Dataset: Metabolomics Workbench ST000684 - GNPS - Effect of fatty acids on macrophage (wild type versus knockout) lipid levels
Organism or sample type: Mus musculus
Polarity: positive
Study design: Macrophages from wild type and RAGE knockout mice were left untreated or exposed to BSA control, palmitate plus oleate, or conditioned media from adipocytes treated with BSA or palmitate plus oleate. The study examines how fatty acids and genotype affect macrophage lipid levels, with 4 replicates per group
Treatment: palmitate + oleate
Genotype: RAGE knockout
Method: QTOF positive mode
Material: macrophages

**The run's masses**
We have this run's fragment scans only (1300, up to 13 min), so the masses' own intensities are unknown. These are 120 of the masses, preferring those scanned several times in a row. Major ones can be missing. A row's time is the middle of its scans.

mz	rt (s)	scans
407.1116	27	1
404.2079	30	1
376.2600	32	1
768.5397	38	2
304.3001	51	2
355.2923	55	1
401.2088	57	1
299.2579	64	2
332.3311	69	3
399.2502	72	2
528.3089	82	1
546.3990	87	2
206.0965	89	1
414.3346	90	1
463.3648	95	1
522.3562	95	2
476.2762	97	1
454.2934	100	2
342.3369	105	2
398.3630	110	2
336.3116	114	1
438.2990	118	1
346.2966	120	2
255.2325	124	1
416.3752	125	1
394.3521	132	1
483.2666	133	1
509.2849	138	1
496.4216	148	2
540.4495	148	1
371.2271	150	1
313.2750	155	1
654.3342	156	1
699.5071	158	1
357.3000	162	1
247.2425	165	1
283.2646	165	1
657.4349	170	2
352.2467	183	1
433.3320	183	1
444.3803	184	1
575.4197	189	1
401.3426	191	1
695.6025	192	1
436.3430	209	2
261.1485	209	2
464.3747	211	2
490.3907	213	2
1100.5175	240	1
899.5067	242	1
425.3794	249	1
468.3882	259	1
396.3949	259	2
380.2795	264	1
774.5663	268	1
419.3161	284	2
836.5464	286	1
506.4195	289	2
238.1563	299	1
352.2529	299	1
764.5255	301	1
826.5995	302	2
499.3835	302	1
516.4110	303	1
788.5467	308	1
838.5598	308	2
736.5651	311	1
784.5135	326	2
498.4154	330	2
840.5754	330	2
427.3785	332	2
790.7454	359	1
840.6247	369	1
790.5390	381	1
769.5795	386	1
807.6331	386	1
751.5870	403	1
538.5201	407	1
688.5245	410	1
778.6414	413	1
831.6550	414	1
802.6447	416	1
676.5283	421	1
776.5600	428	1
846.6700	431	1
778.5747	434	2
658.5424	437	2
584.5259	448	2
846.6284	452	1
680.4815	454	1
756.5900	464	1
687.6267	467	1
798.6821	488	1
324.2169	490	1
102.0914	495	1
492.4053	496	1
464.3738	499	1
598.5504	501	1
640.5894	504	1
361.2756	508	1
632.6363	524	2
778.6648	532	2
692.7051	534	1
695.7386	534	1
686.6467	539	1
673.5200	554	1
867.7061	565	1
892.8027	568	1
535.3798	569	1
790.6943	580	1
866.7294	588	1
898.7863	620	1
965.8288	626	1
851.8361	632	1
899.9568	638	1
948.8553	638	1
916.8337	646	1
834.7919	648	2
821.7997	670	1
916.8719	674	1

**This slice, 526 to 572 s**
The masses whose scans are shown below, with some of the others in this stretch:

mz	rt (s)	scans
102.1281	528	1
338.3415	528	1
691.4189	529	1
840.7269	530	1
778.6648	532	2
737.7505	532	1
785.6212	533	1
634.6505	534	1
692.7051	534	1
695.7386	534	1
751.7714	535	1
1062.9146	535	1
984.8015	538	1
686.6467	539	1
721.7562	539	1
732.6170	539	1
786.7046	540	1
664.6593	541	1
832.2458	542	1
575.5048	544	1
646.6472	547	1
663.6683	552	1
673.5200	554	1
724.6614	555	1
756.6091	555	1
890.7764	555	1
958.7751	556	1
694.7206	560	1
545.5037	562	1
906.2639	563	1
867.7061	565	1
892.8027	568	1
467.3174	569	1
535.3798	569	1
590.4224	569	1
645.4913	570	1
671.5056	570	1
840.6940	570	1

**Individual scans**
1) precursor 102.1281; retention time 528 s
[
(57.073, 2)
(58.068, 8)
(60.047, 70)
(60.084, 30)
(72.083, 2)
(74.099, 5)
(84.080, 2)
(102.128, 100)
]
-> Ion formula probably C6H16N+.

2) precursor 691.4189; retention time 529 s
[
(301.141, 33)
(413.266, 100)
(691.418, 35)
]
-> Ion formula probably C40H60NaO8+. (p = 0.88).
Peaks: 691.418: C40H60NaO8+ (precursor) | 301.141: C16H22NaO4+

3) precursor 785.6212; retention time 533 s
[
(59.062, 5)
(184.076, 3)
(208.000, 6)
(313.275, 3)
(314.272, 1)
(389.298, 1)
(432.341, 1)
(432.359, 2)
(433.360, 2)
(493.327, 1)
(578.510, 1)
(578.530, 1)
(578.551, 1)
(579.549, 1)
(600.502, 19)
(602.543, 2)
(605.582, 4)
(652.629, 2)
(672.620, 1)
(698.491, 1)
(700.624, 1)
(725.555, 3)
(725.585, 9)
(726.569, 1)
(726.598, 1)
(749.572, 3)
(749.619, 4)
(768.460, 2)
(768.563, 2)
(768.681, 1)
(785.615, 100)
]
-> Ion formula probably C44H86N2O7P+. This scan alone may not settle the call.

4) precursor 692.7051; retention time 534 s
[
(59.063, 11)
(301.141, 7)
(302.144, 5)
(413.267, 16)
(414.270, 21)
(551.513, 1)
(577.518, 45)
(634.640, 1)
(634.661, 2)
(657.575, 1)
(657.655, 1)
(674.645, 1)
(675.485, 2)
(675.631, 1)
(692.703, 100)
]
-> Ion formula probably C44H90N3O2+. This ion alone may not settle the call.

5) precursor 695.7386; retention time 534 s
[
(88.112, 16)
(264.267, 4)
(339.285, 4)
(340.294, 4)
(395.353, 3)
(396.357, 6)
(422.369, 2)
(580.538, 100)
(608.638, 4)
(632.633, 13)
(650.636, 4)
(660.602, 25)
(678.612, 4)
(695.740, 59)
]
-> Likely inorganic or metal-containing ion. (p = 0.80)

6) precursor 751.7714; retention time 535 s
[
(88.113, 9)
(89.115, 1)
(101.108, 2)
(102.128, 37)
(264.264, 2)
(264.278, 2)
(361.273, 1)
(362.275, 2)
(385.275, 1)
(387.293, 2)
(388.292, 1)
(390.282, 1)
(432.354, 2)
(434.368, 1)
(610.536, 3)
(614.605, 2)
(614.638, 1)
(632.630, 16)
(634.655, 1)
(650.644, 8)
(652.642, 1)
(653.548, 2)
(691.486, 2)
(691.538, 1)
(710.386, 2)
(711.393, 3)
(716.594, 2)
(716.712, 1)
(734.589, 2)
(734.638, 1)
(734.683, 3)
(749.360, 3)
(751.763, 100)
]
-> Fragments with one fitting formula: 102.128 C6H16N+, 101.108 C5H13N2+.

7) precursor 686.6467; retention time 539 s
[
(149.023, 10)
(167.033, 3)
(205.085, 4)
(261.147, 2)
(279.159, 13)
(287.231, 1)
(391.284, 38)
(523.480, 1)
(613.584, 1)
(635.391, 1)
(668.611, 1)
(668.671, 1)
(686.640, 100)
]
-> Ion formula probably C43H85NNaO3+. This ion alone may not settle the call.

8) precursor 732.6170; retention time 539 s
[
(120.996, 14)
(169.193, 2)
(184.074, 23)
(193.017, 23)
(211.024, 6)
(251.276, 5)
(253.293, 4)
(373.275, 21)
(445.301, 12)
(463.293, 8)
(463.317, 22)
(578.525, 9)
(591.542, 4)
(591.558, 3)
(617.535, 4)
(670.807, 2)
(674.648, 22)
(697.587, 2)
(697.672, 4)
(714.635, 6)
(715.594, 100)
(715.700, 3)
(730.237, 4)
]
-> Ion formula probably C45H82NO6+. This scan alone may not settle the call.

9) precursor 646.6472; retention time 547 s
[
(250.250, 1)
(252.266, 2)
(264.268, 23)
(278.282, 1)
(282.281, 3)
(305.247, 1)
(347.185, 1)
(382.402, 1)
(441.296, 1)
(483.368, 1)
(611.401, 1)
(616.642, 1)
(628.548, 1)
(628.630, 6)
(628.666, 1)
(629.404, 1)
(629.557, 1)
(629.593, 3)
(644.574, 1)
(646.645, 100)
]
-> Ion formula probably C43H84NO2+. (p = 0.89). Likely class: Sphingolipids. This scan alone may not settle the call.
Peaks: 646.645: C43H84NO2+ (precursor) | 264.268: C18H34N+

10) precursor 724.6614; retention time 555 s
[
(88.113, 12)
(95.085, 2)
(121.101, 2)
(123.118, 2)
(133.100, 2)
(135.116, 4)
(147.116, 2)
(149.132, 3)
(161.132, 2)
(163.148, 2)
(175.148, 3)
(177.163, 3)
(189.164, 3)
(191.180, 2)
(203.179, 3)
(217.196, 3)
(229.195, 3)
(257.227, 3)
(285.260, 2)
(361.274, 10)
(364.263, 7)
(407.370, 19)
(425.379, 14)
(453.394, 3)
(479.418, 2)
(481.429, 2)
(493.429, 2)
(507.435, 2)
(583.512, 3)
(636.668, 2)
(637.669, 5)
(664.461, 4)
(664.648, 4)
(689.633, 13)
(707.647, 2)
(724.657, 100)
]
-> Ion formula probably C48H86NO3+. (p = 0.88). Likely class: Prenol lipids.
Peaks: 724.657: C48H86NO3+ (precursor) | 664.648: C47H84O+• | 493.429: C34H55NO+• | 481.429: C33H55NO+• | 453.394: C31H51NO+• | 425.379: C30H49O+ | 364.263: C25H34NO+ | 361.274: C23H37O3+ | 257.227: C19H29+ | 229.195: C17H25+ | 217.196: C16H25+ | 203.179: C15H23+ | 191.180: C14H23+ | 189.164: C14H21+ | 177.163: C13H21+ | 175.148: C13H19+ | 163.148: C12H19+ | 161.132: C12H17+ | 149.132: C11H17+ | 147.116: C11H15+ | 135.116: C10H15+ | 121.101: C9H13+ | 95.085: C7H11+

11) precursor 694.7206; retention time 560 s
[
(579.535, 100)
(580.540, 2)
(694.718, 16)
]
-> Likely inorganic or metal-containing ion. (p = 0.80)

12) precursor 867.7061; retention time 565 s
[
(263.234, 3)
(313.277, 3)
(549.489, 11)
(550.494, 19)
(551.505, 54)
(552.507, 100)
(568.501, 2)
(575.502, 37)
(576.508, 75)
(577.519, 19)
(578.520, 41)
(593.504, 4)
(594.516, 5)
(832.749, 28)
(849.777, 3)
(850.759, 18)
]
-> Ion formula C53H96NaO7+; adduct and structure open. (p = 0.98). Likely class: Glycerolipids. This ion alone may not settle the call.
Peaks: 551.505: C35H67O4+ | 549.489: C35H65O4+

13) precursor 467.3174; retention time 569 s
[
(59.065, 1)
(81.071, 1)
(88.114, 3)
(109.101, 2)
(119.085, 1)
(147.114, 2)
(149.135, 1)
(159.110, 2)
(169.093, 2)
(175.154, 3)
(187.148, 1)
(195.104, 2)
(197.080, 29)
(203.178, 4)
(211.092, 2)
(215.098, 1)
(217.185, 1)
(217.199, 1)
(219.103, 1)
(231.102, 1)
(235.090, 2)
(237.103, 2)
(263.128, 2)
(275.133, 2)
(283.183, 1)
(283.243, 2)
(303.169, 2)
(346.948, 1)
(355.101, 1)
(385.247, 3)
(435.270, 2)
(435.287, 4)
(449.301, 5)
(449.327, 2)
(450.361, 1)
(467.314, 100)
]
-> Ion formula probably C30H43O4+. This spectrum alone may not be enough to confirm it. (p = 0.63).
Peaks: 467.314: C30H43O4+ (precursor) | 435.287: C29H39O3+ (CH4O lost) | 283.243: C21H31+ | 263.128: C15H19O4+ | 203.178: C15H23+ | 197.080: C10H13O4+ | 187.148: C14H19+ | 119.085: C9H11+ | 109.101: C8H13+ | 81.071: C6H9+

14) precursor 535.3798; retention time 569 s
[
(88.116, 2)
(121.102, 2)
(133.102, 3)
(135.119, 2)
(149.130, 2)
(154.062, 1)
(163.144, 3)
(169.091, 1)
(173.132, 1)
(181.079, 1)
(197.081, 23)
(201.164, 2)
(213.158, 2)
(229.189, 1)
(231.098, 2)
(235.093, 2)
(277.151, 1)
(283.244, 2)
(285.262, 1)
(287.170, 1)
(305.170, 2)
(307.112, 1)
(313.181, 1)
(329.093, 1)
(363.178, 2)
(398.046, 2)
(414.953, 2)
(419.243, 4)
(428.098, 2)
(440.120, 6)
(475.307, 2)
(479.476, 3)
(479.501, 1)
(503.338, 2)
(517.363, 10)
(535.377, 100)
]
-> Fragments with one fitting formula: 173.132 C13H17+, 163.144 C7H19N2O2+, 133.102 C10H13+.

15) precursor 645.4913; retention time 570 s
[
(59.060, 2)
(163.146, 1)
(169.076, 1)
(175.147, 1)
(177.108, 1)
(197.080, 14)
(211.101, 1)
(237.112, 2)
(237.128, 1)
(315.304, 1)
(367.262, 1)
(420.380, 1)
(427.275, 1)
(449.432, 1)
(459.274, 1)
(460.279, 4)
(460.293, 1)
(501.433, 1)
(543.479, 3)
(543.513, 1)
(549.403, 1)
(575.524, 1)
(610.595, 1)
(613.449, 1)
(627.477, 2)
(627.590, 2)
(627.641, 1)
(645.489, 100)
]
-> Precursor loses H2O to 627.477. Fragments with one fitting formula: 59.060 C2H7N2+.

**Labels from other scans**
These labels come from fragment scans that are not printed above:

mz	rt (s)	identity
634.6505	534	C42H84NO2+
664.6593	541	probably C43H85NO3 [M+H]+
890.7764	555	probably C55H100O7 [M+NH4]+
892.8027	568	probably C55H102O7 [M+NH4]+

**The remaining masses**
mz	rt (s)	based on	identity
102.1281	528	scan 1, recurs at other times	tentatively C6H16N+ (perhaps background, or a peak's tail)
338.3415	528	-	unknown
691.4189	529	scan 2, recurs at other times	tentatively C40H60NaO8+ (perhaps background, or a peak's tail)
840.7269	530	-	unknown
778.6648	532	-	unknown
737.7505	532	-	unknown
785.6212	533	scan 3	tentatively C44H86N2O7P+
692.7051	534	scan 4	tentatively C44H90N3O2+
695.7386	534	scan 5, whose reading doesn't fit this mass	unknown
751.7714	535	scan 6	unknown
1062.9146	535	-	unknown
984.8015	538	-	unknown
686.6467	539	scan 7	tentatively C43H85NNaO3+
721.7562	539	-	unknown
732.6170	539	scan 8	tentatively C45H82NO6+
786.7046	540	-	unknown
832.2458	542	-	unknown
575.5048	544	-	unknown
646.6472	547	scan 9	tentatively C43H84NO2+
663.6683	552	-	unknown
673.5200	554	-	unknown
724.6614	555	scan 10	tentatively C48H86NO3+
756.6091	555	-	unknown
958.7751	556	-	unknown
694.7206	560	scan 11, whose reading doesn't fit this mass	unknown
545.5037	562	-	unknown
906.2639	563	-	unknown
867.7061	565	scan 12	probably C53H96NaO7+
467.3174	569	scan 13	tentatively C30H43O4+
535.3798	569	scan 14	unknown
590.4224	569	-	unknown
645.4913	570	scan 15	unknown
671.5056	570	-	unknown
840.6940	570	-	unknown